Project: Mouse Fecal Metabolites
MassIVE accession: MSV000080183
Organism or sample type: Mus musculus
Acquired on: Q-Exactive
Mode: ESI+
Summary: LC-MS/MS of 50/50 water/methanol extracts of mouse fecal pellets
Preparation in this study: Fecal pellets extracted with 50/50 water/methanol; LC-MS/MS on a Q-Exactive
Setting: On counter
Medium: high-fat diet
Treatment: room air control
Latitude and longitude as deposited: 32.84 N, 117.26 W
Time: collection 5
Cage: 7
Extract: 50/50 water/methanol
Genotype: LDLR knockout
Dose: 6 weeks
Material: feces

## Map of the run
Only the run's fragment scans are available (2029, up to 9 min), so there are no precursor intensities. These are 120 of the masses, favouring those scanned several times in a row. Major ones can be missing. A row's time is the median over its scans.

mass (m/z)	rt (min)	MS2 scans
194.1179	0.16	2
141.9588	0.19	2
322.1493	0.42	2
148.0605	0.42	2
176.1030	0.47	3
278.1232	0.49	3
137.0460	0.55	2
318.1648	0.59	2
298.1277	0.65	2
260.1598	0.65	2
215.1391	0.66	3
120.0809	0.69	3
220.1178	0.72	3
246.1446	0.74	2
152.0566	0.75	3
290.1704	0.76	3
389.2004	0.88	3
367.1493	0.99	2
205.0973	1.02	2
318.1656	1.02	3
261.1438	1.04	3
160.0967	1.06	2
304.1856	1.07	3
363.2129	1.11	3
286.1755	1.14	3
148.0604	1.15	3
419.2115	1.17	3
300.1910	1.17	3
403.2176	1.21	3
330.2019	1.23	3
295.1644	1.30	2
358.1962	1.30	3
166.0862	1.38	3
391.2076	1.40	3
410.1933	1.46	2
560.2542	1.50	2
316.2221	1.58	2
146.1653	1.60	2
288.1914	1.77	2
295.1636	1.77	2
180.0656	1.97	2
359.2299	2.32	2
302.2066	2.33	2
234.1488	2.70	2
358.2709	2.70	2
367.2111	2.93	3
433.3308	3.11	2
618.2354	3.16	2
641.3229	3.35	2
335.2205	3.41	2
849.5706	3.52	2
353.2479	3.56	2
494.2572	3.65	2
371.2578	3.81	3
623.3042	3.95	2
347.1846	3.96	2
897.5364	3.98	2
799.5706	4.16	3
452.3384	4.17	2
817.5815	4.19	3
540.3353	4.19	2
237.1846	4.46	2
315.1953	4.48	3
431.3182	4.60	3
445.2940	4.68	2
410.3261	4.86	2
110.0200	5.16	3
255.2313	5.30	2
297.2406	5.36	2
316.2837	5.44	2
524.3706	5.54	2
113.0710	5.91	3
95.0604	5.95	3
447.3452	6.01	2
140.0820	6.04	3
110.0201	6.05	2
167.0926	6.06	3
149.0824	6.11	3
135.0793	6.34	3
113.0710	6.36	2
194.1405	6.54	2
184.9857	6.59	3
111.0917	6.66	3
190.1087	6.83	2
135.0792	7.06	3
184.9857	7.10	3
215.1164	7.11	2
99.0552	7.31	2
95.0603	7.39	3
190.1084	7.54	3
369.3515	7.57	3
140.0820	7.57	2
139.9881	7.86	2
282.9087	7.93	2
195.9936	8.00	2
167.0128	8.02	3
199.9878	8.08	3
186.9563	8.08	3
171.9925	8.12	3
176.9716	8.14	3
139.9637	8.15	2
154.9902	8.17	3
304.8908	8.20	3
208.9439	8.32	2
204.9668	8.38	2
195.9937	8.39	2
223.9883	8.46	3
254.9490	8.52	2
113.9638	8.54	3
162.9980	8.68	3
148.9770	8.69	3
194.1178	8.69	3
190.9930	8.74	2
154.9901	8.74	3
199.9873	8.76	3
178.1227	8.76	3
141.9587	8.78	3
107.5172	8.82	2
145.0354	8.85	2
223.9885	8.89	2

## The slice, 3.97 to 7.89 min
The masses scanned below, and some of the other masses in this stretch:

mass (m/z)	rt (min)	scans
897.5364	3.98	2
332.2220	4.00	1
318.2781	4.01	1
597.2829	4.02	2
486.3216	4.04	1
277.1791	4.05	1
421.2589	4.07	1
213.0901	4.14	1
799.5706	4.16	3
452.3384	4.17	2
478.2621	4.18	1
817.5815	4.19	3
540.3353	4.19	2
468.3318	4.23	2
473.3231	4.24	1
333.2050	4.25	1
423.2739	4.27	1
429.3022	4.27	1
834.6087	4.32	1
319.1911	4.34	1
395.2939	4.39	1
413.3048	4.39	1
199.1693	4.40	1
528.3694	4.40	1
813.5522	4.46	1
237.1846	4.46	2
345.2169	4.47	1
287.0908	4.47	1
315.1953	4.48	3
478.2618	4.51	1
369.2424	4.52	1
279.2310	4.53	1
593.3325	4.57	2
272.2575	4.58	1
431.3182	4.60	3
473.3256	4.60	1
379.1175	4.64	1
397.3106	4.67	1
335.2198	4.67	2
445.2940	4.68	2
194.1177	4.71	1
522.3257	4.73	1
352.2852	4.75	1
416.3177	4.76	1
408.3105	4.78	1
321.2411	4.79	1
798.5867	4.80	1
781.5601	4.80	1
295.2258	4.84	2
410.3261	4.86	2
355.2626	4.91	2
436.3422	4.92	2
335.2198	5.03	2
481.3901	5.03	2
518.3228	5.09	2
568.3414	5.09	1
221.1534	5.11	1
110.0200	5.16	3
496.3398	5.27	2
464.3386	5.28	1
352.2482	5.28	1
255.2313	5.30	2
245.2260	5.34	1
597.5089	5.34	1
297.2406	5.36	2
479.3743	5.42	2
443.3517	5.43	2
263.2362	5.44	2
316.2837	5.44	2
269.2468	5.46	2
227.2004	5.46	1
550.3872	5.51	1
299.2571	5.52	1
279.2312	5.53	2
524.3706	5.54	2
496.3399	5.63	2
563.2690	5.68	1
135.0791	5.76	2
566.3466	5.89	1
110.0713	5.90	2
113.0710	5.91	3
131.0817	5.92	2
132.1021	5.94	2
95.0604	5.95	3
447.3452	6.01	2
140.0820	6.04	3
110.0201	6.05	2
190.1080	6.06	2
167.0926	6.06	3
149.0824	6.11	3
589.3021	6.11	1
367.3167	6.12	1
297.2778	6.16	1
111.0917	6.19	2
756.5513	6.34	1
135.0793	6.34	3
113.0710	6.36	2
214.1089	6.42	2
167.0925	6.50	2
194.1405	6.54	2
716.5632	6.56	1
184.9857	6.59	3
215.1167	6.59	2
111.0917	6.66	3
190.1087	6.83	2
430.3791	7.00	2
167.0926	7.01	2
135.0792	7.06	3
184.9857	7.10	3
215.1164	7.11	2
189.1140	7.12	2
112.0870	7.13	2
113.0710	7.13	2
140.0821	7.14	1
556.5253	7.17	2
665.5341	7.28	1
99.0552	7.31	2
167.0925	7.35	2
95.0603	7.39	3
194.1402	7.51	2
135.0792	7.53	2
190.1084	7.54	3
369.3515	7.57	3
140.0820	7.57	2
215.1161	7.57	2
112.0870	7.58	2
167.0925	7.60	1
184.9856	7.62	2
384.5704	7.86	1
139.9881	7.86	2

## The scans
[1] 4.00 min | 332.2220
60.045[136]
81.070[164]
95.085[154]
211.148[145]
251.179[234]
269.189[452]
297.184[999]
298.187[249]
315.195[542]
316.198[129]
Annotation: C20H30NO3+; most likely C20H26O3 as [M+NH4]+. No structure assigned.
Assigned peaks: 315.195 C20H27O3+ (NH3 lost); 297.184 C20H25O2+ (H2O + NH3 lost); 269.189 C19H25O+ (CH5NO2 lost); 251.179 C19H23+; 211.148 C16H19+; 95.085 C7H11+; 81.070 C6H9+

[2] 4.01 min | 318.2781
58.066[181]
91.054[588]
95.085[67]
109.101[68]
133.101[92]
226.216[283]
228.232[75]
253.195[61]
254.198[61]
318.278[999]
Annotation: C21H36NO+; most likely C21H36NO as [M]+. No structure assigned. Class: Benzene and substituted derivatives.
Assigned peaks: 318.278 C21H36NO+ precursor; 228.232 C14H30NO+ (C7H6 lost); 226.216 C14H28NO+ (C7H8 lost); 133.101 C10H13+; 109.101 C8H13+; 95.085 C7H11+; 91.054 C7H7+; 58.066 C3H8N+
Candidates for C21H36NO [M]+, with the chance of each: CC(=O)CCCCCCCCCC[N+](C)(C)Cc1ccccc1 (in silico), p=0.17; something else, p=0.83

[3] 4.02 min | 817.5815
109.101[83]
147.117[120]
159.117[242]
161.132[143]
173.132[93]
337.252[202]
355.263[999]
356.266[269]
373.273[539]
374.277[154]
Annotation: Composition C48H81O10+; not identified further. Class: Steroids and steroid derivatives.
Assigned peaks: 373.273 C24H37O3+; 355.263 C24H35O2+; 337.252 C24H33O+; 173.132 C13H17+; 161.132 C12H17+; 159.117 C12H15+; 147.117 C11H15+; 109.101 C8H13+

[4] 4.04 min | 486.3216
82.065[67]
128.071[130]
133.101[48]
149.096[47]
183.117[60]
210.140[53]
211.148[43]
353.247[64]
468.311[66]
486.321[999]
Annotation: Composition C29H44NO5+; not identified further.
Assigned peaks: 486.321 C29H44NO5+ precursor; 468.311 C29H42NO4+ (H2O lost); 353.247 C24H33O2+; 211.148 C16H19+; 210.140 C16H18+•; 183.117 C14H15+; 149.096 C10H13O+; 133.101 C10H13+; 128.071 C6H10NO2+; 82.065 C5H8N+

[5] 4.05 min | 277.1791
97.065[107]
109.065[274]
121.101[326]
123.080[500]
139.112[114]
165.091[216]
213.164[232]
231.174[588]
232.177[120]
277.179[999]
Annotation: Composition C17H25O3+; not identified further.
Assigned peaks: 277.179 C17H25O3+ precursor; 231.174 C16H23O+ (CH2O2 lost); 213.164 C16H21+ (CH2O2 + H2O lost); 165.091 C10H13O2+; 139.112 C9H15O+; 123.080 C8H11O+; 121.101 C9H13+; 109.065 C7H9O+; 97.065 C6H9O+

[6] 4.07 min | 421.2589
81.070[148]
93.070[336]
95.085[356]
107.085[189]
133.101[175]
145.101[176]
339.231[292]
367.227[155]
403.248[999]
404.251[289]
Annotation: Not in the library, but it fragments like Digitoxigenin (CC12CCC(O)CC1CCC1C2CCC2(C)C(C3=CC(=O)OC3)CCC12O) offset by +46.0055 = +CH2O2. 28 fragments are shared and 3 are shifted. Ion C24H37O6+, neutral C24H36O6. Treat the relationship as a lead only.
Assigned peaks: 403.248 C24H35O5+ (H2O lost); 367.227 C24H31O3+ (3 H2O lost); 339.231 C23H31O2+; 145.101 C11H13+; 133.101 C10H13+; 107.085 C8H11+; 95.085 C7H11+; 93.070 C7H9+; 81.070 C6H9+

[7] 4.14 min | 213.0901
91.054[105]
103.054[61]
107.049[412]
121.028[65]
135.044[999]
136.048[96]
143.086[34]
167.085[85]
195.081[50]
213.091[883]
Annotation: Composition C14H13O2+; not identified further. Class: Stilbenes.
Assigned peaks: 213.091 C14H13O2+ precursor; 195.081 C14H11O+ (H2O lost); 167.085 C13H11+ (CH2O2 lost); 135.044 C8H7O2+ (C6H6 lost); 121.028 C7H5O2+ (C7H8 lost); 107.049 C7H7O+; 103.054 C8H7+; 91.054 C7H7+

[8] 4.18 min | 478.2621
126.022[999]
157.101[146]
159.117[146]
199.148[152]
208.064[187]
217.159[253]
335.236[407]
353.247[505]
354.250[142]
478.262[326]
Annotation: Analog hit: taurohyocholic acid | CC(CCC(=O)NCCS(=O)(=O)O)C1CCC2C3C(O)C(O)C4CC(O)CCC4(C)C3CCC12C | [M+H-2H2O]+ | delta -2.0157 | -H2. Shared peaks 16, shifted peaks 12. Ion formula C26H40NO5S+. The link is tentative.
Assigned peaks: 478.262 C26H40NO5S+ precursor; 353.247 C24H33O2+; 335.236 C24H31O+; 208.064 C7H14NO4S+; 199.148 C15H19+; 159.117 C12H15+; 157.101 C12H13+; 126.022 C2H8NO3S+

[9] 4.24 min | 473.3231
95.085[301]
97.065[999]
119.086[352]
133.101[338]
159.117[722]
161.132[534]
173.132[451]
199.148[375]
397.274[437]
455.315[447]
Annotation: Composition C29H45O5+; not identified further.
Assigned peaks: 455.315 C29H43O4+ (H2O lost); 397.274 C26H37O3+ (C3H8O2 lost); 199.148 C15H19+; 173.132 C13H17+; 161.132 C12H17+; 159.117 C12H15+; 133.101 C10H13+; 119.086 C9H11+; 97.065 C6H9O+; 95.085 C7H11+

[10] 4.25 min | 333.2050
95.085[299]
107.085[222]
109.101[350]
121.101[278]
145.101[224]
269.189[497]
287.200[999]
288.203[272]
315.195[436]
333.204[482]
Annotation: C20H29O4+; most likely C20H28O4 as [M+H]+. No structure assigned. Class: Prenol lipids.
Assigned peaks: 333.204 C20H29O4+ precursor; 315.195 C20H27O3+ (H2O lost); 287.200 C19H27O2+ (CH2O2 lost); 269.189 C19H25O+ (CH2O2 + H2O lost); 145.101 C11H13+; 121.101 C9H13+; 109.101 C8H13+; 107.085 C8H11+; 95.085 C7H11+

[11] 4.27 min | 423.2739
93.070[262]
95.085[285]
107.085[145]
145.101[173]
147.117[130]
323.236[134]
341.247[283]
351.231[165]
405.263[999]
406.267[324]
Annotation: C24H39O6+; most likely C24H38O6 as [M+H]+. No structure assigned.
Assigned peaks: 405.263 C24H37O5+ (H2O lost); 351.231 C24H31O2+; 341.247 C23H33O2+; 323.236 C23H31O+; 147.117 C11H15+; 145.101 C11H13+; 107.085 C8H11+; 95.085 C7H11+; 93.070 C7H9+

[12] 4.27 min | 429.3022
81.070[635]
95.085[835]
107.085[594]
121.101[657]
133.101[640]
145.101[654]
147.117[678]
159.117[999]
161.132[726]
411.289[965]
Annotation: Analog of Hecogenin (CC1CCC2(OC1)OC1CC3C4CCC5CC(O)CCC5(C)C4CC(=O)C3(C)C1C2C); mass difference -2.0157, -H2. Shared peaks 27, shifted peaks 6. That gives C27H40O4 ([M+H]+). Treat the relationship as a lead only.
Assigned peaks: 411.289 C27H39O3+ (H2O lost); 161.132 C12H17+; 159.117 C12H15+; 147.117 C11H15+; 145.101 C11H13+; 133.101 C10H13+; 121.101 C9H13+; 107.085 C8H11+; 95.085 C7H11+; 81.070 C6H9+

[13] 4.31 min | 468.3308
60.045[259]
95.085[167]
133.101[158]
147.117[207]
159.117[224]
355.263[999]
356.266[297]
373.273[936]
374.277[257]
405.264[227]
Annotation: Composition C26H46NO6+; not identified further. Class: Steroids and steroid derivatives.
Assigned peaks: 405.264 C24H37O5+; 373.273 C24H37O3+; 355.263 C24H35O2+; 159.117 C12H15+; 147.117 C11H15+; 133.101 C10H13+; 95.085 C7H11+

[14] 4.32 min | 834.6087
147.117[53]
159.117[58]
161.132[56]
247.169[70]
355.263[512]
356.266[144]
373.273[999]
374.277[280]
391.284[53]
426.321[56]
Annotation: Composition C48H84NO10+; not identified further.
Assigned peaks: 426.321 C24H44NO5+; 391.284 C24H39O4+; 373.273 C24H37O3+; 355.263 C24H35O2+; 247.169 C16H23O2+; 161.132 C12H17+; 159.117 C12H15+; 147.117 C11H15+

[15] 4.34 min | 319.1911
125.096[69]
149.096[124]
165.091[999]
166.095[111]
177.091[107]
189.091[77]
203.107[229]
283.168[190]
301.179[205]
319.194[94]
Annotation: Composition C19H27O4+; not identified further.
Assigned peaks: 301.179 C19H25O3+ (H2O lost); 283.168 C19H23O2+ (2 H2O lost); 203.107 C13H15O2+; 189.091 C12H13O2+; 177.091 C11H13O2+; 165.091 C10H13O2+; 149.096 C10H13O+; 125.096 C8H13O+

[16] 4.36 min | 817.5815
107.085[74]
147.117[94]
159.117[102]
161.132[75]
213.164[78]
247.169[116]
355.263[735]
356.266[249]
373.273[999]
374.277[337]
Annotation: Composition C48H81O10+; not identified further. Class: Steroids and steroid derivatives.
Assigned peaks: 373.273 C24H37O3+; 355.263 C24H35O2+; 247.169 C16H23O2+; 213.164 C16H21+; 161.132 C12H17+; 159.117 C12H15+; 147.117 C11H15+; 107.085 C8H11+

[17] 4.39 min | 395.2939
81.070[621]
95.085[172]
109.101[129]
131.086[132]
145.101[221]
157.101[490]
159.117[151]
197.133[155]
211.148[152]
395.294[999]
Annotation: Composition C27H39O2+; not identified further. Class: Steroids and steroid derivatives.
Assigned peaks: 395.294 C27H39O2+ precursor; 211.148 C16H19+; 197.133 C15H17+; 159.117 C12H15+; 157.101 C12H13+; 145.101 C11H13+; 131.086 C10H11+; 109.101 C8H13+; 95.085 C7H11+; 81.070 C6H9+

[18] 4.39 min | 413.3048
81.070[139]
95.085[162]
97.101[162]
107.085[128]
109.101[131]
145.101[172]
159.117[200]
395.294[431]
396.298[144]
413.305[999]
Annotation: Composition C27H41O3+; not identified further. Class: Steroids and steroid derivatives.
Assigned peaks: 413.305 C27H41O3+ precursor; 395.294 C27H39O2+ (H2O lost); 159.117 C12H15+; 145.101 C11H13+; 109.101 C8H13+; 107.085 C8H11+; 97.101 C7H13+; 95.085 C7H11+; 81.070 C6H9+

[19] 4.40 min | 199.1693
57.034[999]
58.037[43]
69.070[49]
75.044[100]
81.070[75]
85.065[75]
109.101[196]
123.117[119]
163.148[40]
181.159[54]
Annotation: Composition C12H23O2+; not identified further.
Assigned peaks: 181.159 C12H21O+ (H2O lost); 163.148 C12H19+ (2 H2O lost); 123.117 C9H15+ (C3H8O2 lost); 109.101 C8H13+ (C4H10O2 lost); 85.065 C5H9O+; 81.070 C6H9+; 75.044 C3H7O2+; 69.070 C5H9+; 57.034 C3H5O+

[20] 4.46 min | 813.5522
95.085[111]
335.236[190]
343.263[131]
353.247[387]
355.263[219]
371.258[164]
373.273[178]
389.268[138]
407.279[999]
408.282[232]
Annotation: Composition C48H77O10+; not identified further. Class: Steroids and steroid derivatives.
Assigned peaks: 407.279 C24H39O5+; 389.268 C24H37O4+; 373.273 C24H37O3+; 371.258 C24H35O3+; 355.263 C24H35O2+; 353.247 C24H33O2+; 343.263 C23H35O2+; 335.236 C24H31O+; 95.085 C7H11+

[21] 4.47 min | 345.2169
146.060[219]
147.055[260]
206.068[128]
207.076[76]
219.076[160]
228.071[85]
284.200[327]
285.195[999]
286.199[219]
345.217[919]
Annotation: C20H29N2O3+; most likely C20H28N2O3 as [M+H]+. No structure assigned.
Assigned peaks: 345.217 C20H29N2O3+ precursor; 285.195 C18H25N2O+ (C2H4O2 lost); 284.200 C19H26NO+ (CH3NO2 lost); 219.076 C11H11N2O3+; 207.076 C10H11N2O3+; 206.068 C10H10N2O3+•; 147.055 C8H7N2O+; 146.060 C9H8NO+

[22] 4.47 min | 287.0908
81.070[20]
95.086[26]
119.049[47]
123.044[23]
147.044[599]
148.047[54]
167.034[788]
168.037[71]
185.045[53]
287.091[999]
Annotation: [M+H]+ of Sakuranetin (C16H14O5); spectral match. COc1cc(O)c2c(c1)OC(c1ccc(O)cc1)CC2=O. Compound class: Flavonoids.
Assigned peaks: 287.091 C16H15O5+ precursor; 167.034 C8H7O4+; 147.044 C9H7O2+; 123.044 C7H7O2+; 119.049 C8H7O+

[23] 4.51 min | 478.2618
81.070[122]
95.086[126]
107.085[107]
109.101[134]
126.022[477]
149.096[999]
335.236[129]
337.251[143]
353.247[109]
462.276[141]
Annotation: Tentative composition C26H40NO5S+. Class: Steroids and steroid derivatives.
Assigned peaks: 353.247 C24H33O2+; 337.251 C24H33O+; 335.236 C24H31O+; 149.096 C10H13O+; 126.022 C2H8NO3S+; 109.101 C8H13+; 107.085 C8H11+; 95.086 C7H11+; 81.070 C6H9+

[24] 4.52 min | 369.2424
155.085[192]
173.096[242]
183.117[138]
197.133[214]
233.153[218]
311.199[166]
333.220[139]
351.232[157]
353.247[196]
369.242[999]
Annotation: Composition C24H33O3+; not identified further. Class: Steroids and steroid derivatives.
Assigned peaks: 369.242 C24H33O3+ precursor; 351.232 C24H31O2+ (H2O lost); 333.220 C24H29O+ (2 H2O lost); 311.199 C21H27O2+ (C3H6O lost); 233.153 C15H21O2+; 197.133 C15H17+; 183.117 C14H15+; 173.096 C12H13O+; 155.085 C12H11+

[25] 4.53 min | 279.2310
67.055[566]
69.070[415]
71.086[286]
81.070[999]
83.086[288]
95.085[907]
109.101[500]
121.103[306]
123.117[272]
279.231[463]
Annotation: Composition C18H31O2+; not identified further. Class: Fatty Acyls.
Assigned peaks: 279.231 C18H31O2+ precursor; 123.117 C9H15+; 109.101 C8H13+; 95.085 C7H11+; 83.086 C6H11+; 81.070 C6H9+; 71.086 C5H11+; 69.070 C5H9+; 67.055 C5H7+

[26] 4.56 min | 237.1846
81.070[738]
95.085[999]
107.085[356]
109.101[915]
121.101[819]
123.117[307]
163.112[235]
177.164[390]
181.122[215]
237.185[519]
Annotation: Composition C15H25O2+; not identified further.
Assigned peaks: 237.185 C15H25O2+ precursor; 181.122 C11H17O2+ (C4H8 lost); 177.164 C13H21+ (C2H4O2 lost); 163.112 C11H15O+ (C4H10O lost); 123.117 C9H15+; 121.101 C9H13+; 109.101 C8H13+; 107.085 C8H11+; 95.085 C7H11+; 81.070 C6H9+

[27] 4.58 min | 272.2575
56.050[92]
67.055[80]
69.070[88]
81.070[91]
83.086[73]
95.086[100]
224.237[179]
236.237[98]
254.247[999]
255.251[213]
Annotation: Level 3: related to SPB 17:1;O2, with -CH2 (-14.0157 Da). 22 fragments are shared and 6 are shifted. Formula C16H33NO2, [M+H]+. Reads as one CH2 fewer (demethylated form or lower homolog). The link is tentative.
Assigned peaks: 254.247 C16H32NO+ (H2O lost); 236.237 C16H30N+ (2 H2O lost); 224.237 C15H30N+ (CH4O2 lost); 95.086 C7H11+; 83.086 C6H11+; 81.070 C6H9+; 69.070 C5H9+; 67.055 C5H7+; 56.050 C3H6N+

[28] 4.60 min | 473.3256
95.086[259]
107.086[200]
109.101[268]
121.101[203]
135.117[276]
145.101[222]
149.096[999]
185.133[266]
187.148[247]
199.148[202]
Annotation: Level 3: related to the [M+H-H2O]+ ion of Asiatic Acid, CC1CCC2(C(=O)O)CCC3(C)C(=CCC4C5(C)CC(O)C(O)C(C)(CO)C5CCC43C)C2C1C, with +O -CH2 (+1.9793 Da). 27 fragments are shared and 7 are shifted. That gives C29H45O5+. Treat the relationship as a lead only.
Assigned peaks: 199.148 C15H19+; 187.148 C14H19+; 149.096 C10H13O+; 145.101 C11H13+; 135.117 C10H15+; 121.101 C9H13+; 109.101 C8H13+; 107.086 C8H11+; 95.086 C7H11+

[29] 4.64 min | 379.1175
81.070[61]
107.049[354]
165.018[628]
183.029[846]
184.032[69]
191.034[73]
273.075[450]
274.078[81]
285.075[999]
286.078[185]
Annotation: C22H19O6+; most likely C22H18O6 as [M+H]+. No structure assigned. Class: Diarylheptanoids.
Assigned peaks: 285.075 C16H13O5+ (C6H6O lost); 273.075 C15H13O5+; 191.034 C10H7O4+; 183.029 C8H7O5+; 165.018 C8H5O4+; 107.049 C7H7O+; 81.070 C6H9+
Candidates for C22H18O6 [M+H]+, with the chance of each: Phelligrin A, O=C1CC(c2ccc(O)cc2)Oc2cc(O)c(Cc3ccccc3O)c(O)c21, p=0.13; O=C1CC(c2ccc(O)cc2)Oc2c(Cc3ccccc3O)c(O)cc(O)c21 (in silico), p=0.04; something else, p=0.83

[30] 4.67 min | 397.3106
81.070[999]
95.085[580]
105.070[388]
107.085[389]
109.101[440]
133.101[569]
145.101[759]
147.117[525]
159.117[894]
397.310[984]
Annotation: Composition C27H41O2+; not identified further. Class: Steroids and steroid derivatives.
Assigned peaks: 397.310 C27H41O2+ precursor; 159.117 C12H15+; 147.117 C11H15+; 145.101 C11H13+; 133.101 C10H13+; 109.101 C8H13+; 107.085 C8H11+; 105.070 C8H9+; 95.085 C7H11+; 81.070 C6H9+
Candidates, with the chance of each: 3beta,7alpha-Dihydroxy-5-cholestenoate, CC(CCCC(C)C1CCC2C3C(O)C=C4CC(O)CCC4(C)C3CCC12C)C(=O)O as [M+H-2H2O]+, p=0.22; CC(CCCC(C)C1CCC2C3C=CC4=CC(O)CCC4(C)C3CCC12C)C(=O)O as [M+H-H2O]+, p=0.04; 3beta,4beta-dihydroxycholest-5-en-26-oate, CC(CCCC(C)C1CCC2C3CC=C4C(O)C(O)CCC4(C)C3CCC12C)C(=O)O as [M+H-2H2O]+, p=0.04; something else, p=0.70

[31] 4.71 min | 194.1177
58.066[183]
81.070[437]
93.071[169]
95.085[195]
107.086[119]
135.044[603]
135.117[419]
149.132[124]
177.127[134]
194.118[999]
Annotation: Composition C11H16NO2+; not identified further.
Assigned peaks: 194.118 C11H16NO2+ precursor; 135.117 C10H15+ (CHNO2 lost); 135.044 C8H7O2+ (C3H9N lost); 107.086 C8H11+ (C3H5NO2 lost); 95.085 C7H11+ (C4H5NO2 lost); 93.071 C7H9+; 81.070 C6H9+; 58.066 C3H8N+

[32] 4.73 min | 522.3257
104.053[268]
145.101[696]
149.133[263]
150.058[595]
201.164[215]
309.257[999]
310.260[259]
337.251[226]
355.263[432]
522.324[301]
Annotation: C29H48NO5S+; most likely C29H47NO5S as [M+H]+. No structure assigned. Class: Steroids and steroid derivatives.
Assigned peaks: 522.324 C29H48NO5S+ precursor; 355.263 C24H35O2+; 337.251 C24H33O+; 309.257 C23H33+; 201.164 C15H21+; 150.058 C5H12NO2S+; 149.133 C11H17+; 145.101 C11H13+; 104.053 C4H10NS+
Candidates for C29H47NO5S [M+H]+, with the chance of each: CSCCC(NC(=O)CCC(C)C1CCC2C3CCC4CC(O)CCC4(C)C3CC(=O)C12C)C(=O)O (in silico), p=0.17; something else, p=0.83

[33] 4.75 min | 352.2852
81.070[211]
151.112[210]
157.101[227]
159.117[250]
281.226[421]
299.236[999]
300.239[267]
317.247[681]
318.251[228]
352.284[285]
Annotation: C21H38NO3+; most likely C21H34O3 as [M+NH4]+. No structure assigned. Class: Steroids and steroid derivatives.
Assigned peaks: 352.284 C21H38NO3+ precursor; 317.247 C21H33O2+ (H2O + NH3 lost); 299.236 C21H31O+ (2 H2O + NH3 lost); 281.226 C21H29+; 159.117 C12H15+; 157.101 C12H13+; 151.112 C10H15O+; 81.070 C6H9+
Candidates for C21H34O3 [M+NH4]+, with the chance of each: 5alpha-pregnan-3alpha,11beta-diol-20-one, CC(=O)C1CCC2C3CCC4CC(O)CCC4(C)C3C(O)CC12C, p=0.14; CC(=O)C1CCC2C3CC(O)C4CC(O)CCC4(C)C3CCC12C, p=0.10; 3alpha,12alpha-Dihydroxy-5beta-pregnan-20-one, CC(=O)C1CCC2C3CCC4CC(O)CCC4(C)C3CC(O)C12C, p=0.04; CC(=O)C1(O)CCC2C3CCC4CC(O)CCC4(C)C3CCC21C, p=0.04; something else, p=0.68

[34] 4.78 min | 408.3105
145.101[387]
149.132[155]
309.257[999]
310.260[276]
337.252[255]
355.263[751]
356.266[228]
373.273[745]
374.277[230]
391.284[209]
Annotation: Formula C24H38O4, ion [M+NH4]+. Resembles 12-Ketolithocholic acid (CC(CCC(=O)O)C1CCC2C3CCC4CC(O)CCC4(C)C3CC(=O)C12C) but not peak for peak; possibly an isomer. Compound class: Lipids and lipid-like molecules > Steroids and steroid derivatives.
Assigned peaks: 391.284 C24H39O4+ (NH3 lost); 373.273 C24H37O3+ (H2O + NH3 lost); 355.263 C24H35O2+ (2 H2O + NH3 lost); 337.252 C24H33O+; 309.257 C23H33+; 149.132 C11H17+; 145.101 C11H13+

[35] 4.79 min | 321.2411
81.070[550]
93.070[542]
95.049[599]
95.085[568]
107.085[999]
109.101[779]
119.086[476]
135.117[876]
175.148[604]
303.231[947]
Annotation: C20H33O3+; most likely C20H32O3 as [M+H]+. No structure assigned.
Assigned peaks: 303.231 C20H31O2+ (H2O lost); 175.148 C13H19+; 135.117 C10H15+; 119.086 C9H11+; 109.101 C8H13+; 107.085 C8H11+; 95.085 C7H11+; 95.049 C6H7O+; 93.070 C7H9+; 81.070 C6H9+

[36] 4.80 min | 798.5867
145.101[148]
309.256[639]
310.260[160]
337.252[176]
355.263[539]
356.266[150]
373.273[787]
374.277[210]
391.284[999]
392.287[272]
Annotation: Comes out with scan 34, and the two masses fit one molecule, C24H38O4, as [M+NH4]+ there and [2M+NH4]+ here. That would make the ion C48H80NO8+.
Assigned peaks: 391.284 C24H39O4+; 373.273 C24H37O3+; 355.263 C24H35O2+; 337.252 C24H33O+; 309.256 C23H33+; 145.101 C11H13+

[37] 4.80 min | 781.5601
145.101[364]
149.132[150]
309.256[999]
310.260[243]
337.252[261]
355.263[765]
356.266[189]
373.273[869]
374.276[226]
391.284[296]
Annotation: Appears at about the same time as scan 34, and the two masses fit one molecule, C24H38O4, as [M+NH4]+ there and [2M+H]+ here. So this ion is probably C48H77O8+.
Assigned peaks: 391.284 C24H39O4+; 373.273 C24H37O3+; 355.263 C24H35O2+; 337.252 C24H33O+; 309.256 C23H33+; 149.132 C11H17+; 145.101 C11H13+

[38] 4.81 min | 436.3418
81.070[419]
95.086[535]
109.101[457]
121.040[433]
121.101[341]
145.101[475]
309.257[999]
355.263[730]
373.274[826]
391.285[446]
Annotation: C26H46NO4+; most likely C26H42O4 as [M+NH4]+. No structure assigned. Class: Steroids and steroid derivatives.
Assigned peaks: 391.285 C24H39O4+ (C2H7N lost); 373.274 C24H37O3+; 355.263 C24H35O2+; 309.257 C23H33+; 145.101 C11H13+; 121.101 C9H13+; 109.101 C8H13+; 95.086 C7H11+; 81.070 C6H9+
Candidates for C26H42O4 [M+NH4]+, with the chance of each: CCOC(=O)CCC(C)C1CCC2C3CCC4CC(O)CCC4(C)C3CC(=O)C12C (in silico), p=0.12; COC(=O)CCC(C)C1CCC2C3CCC4CC(OC)CCC4(C)C3CC(=O)C12C, p=0.06; CCC1C(=O)C2C3CCC(C(C)CCC(=O)O)C3(C)CCC2C2(C)CCC(O)CC12, p=0.03; something else, p=0.79

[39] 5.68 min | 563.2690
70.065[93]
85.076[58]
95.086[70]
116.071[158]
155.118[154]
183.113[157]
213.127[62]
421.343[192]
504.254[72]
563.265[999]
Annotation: By mass alone: 116.071 C5H10NO2+, 95.086 C7H11+, 85.076 C4H9N2+, 70.065 C4H8N+. Often a marker: 70.065 (proline immonium); isomers are possible.

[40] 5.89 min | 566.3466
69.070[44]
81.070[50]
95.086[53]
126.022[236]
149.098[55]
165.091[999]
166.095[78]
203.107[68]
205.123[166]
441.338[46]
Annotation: Tentative composition C31H52NO6S+.
Assigned peaks: 205.123 C13H17O2+; 203.107 C13H15O2+; 165.091 C10H13O2+; 126.022 C2H8NO3S+; 95.086 C7H11+; 81.070 C6H9+; 69.070 C5H9+

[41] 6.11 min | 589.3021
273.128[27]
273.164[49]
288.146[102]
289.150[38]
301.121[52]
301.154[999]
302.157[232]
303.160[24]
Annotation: C33H41N4O6+; most likely C33H40N4O6 as [M+H]+. No structure assigned. Class: Tetrapyrroles and derivatives.
Assigned peaks: 301.154 C17H21N2O3+; 301.121 C21H17O2+; 288.146 C13H22NO6+; 273.164 C21H21+
Candidates for C33H40N4O6 [M+H]+, with the chance of each: CCC1=C(C)C(=Cc2[nH]c(Cc3[nH]c(C=C4NC(=O)C(CC)=C4C)c(C)c3CCC(=O)O)c(CCC(=O)O)c2C)NC1=O, p=0.25; CCC1=C(C)C(=Cc2[nH]c(Cc3[nH]c(C=C4NC(=O)C(C)=C4CC)c(C)c3CCC(=O)O)c(CCC(=O)O)c2C)NC1=O, p=0.20; CCC1=C(C)C(=O)N=C1Cc1[nH]c(Cc2[nH]c(CC3=NC(=O)C(C)=C3CC)c(C)c2CCC(=O)O)c(CCC(=O)O)c1C, p=0.06; CCC1=C(C)C(=O)NC1=Cc1[nH]c(Cc2[nH]c(CC3=NC(=O)C(C)=C3CC)c(CCC(=O)O)c2C)c(C)c1CCC(=O)O, p=0.04; something else, p=0.45

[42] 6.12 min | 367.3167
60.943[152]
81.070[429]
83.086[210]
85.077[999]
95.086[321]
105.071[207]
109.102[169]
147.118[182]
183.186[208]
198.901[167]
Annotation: Composition C21H44NaO3+; not identified further. This ion alone may not settle the call.

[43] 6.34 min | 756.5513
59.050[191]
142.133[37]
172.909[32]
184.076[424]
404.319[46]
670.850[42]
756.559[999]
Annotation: C42H79NO8P+; most likely C42H78NO8P as [M+H]+. No structure assigned. Class: Glycerophospholipids.
Assigned peaks: 756.559 C42H79NO8P+ precursor; 184.076 C12H10NO+; 59.050 C3H7O+

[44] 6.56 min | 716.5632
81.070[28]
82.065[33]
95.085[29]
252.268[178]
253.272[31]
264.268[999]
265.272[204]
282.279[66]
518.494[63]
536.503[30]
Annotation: Likely the lipid HexCer 34:1;O3 (C40H77NO9, [M+H]+).
Assigned peaks: 518.494 C34H64NO2+; 282.279 C18H36NO+; 264.268 C18H34N+; 252.268 C17H34N+

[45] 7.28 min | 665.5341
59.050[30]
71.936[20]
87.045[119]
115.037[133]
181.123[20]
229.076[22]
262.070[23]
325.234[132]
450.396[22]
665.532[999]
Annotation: By mass alone: 87.045 C4H7O2+, 59.050 C3H7O+.

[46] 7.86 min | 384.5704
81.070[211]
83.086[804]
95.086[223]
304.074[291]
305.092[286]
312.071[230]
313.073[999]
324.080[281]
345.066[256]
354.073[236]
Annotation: By mass alone: 95.086 C7H11+, 83.086 C6H11+, 81.070 C6H9+.

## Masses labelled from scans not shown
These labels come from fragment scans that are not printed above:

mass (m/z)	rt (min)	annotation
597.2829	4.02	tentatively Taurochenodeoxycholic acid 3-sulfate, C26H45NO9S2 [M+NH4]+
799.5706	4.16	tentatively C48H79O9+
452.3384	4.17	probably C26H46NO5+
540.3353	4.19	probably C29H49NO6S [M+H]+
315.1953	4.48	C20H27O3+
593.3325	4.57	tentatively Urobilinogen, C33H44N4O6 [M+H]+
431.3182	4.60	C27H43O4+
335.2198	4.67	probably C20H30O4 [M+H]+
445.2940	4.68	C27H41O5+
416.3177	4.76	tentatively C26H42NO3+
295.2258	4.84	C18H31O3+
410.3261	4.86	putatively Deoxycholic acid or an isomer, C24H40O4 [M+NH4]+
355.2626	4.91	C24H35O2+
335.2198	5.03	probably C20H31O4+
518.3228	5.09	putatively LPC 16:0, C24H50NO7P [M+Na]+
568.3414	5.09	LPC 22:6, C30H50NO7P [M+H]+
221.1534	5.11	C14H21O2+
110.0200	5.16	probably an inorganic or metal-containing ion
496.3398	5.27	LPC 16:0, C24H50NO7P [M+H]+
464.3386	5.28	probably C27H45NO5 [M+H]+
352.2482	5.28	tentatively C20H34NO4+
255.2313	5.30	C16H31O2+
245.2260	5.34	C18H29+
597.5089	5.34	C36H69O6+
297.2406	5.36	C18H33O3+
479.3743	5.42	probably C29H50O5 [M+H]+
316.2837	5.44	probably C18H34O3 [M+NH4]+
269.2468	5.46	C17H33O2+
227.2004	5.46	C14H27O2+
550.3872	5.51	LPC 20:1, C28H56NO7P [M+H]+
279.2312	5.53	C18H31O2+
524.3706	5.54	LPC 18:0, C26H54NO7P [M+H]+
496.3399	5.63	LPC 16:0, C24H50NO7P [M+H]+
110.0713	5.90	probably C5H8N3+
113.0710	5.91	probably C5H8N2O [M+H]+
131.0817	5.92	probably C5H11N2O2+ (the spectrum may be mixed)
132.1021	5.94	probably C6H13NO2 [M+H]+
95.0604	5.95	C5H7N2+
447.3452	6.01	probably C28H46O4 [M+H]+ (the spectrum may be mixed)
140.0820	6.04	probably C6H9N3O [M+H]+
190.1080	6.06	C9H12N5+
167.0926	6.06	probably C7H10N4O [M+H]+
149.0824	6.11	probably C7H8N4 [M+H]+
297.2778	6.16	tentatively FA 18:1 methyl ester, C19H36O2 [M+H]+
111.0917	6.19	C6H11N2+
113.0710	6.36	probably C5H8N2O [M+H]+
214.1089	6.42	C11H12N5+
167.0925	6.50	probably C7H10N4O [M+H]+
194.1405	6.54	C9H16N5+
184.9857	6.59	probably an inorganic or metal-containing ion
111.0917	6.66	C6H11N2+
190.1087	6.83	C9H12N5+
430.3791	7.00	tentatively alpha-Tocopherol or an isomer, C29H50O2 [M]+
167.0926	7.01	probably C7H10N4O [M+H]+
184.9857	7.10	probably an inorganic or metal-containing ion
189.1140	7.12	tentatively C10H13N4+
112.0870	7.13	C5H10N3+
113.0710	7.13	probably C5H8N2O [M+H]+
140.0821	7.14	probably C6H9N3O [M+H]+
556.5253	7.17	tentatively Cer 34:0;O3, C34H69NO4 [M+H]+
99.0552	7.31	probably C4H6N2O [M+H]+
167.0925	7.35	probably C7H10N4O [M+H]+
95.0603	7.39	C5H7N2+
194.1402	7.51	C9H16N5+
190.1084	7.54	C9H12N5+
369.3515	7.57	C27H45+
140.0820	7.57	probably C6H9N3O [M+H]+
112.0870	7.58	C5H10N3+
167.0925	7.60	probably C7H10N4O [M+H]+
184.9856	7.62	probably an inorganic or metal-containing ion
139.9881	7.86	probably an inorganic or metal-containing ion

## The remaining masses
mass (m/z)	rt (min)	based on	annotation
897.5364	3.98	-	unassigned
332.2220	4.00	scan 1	probably C20H26O3 [M+NH4]+
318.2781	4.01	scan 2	probably C21H36NO [M]+
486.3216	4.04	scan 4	C29H44NO5+
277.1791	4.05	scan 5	C17H25O3+
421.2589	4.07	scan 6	C24H37O6+
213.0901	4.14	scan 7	C14H13O2+
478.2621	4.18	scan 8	C26H40NO5S+
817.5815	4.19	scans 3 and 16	C48H81O10+
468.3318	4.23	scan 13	C26H46NO6+
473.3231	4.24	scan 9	C29H45O5+
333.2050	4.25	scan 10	probably C20H28O4 [M+H]+
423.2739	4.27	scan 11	probably C24H38O6 [M+H]+
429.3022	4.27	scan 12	probably C27H40O4 [M+H]+
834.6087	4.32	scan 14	C48H84NO10+
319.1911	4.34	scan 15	C19H27O4+
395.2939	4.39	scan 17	C27H39O2+
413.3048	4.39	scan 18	C27H41O3+
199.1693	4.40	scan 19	C12H23O2+
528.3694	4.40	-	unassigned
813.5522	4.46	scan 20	C48H77O10+
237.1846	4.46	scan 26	C15H25O2+
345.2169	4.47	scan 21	probably C20H28N2O3 [M+H]+
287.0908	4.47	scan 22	putatively Sakuranetin, C16H14O5 [M+H]+
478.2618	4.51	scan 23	tentatively C26H40NO5S+
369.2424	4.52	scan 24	C24H33O3+
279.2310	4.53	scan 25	C18H31O2+
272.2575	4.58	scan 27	probably C16H33NO2 [M+H]+
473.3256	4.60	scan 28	C29H45O5+
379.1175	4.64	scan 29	probably C22H18O6 [M+H]+
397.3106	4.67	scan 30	C27H41O2+
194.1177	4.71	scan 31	C11H16NO2+
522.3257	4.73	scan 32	probably C29H47NO5S [M+H]+
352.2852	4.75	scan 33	probably C21H34O3 [M+NH4]+
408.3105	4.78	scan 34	tentatively 12-Ketolithocholic acid or an isomer, C24H38O4 [M+NH4]+
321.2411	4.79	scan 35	probably C20H32O3 [M+H]+
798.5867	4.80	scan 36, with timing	probably [2M+NH4]+ of the molecule that gives 408.3105 (tentatively 12-Ketolithocholic acid or an isomer)
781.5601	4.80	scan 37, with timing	probably [2M+H]+ of the molecule that gives 408.3105 (tentatively 12-Ketolithocholic acid or an isomer)
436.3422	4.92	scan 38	probably C26H42O4 [M+NH4]+
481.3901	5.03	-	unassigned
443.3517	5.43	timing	probably [M+H-2H2O]+ of the molecule that gives 479.3743 (C29H50O5)
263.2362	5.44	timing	probably [M+H-2H2O]+ of the molecule that gives 316.2837 (C18H34O3)
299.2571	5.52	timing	probably [M+H]+ of the molecule that gives 316.2837 (C18H34O3)
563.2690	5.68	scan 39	unassigned
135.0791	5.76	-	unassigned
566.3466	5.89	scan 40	tentatively C31H52NO6S+
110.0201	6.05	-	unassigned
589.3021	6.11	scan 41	probably C33H40N4O6 [M+H]+
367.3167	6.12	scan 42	probably C21H44NaO3+
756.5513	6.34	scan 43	probably C42H78NO8P [M+H]+
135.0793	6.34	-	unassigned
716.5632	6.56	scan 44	likely HexCer 34:1;O3, C40H77NO9 [M+H]+
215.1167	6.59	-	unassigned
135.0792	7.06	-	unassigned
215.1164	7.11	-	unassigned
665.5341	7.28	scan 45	unassigned
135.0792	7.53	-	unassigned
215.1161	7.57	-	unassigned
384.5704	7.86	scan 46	unassigned

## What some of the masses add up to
- At 4.78 min, 3 masses probably come from one molecule, tentatively 12-Ketolithocholic acid or an isomer (C24H38O4): 408.3105 [M+NH4]+, 781.5601 [2M+H]+ and 798.5867 [2M+NH4]+.
- At 5.42 min, 2 masses probably come from one molecule, C29H50O5: 479.3743 [M+H]+ and 443.3517 [M+H-2H2O]+.
- At 5.44 min, 3 masses probably come from one molecule, C18H34O3: 316.2837 [M+NH4]+, 299.2571 [M+H]+ and 263.2362 [M+H-2H2O]+.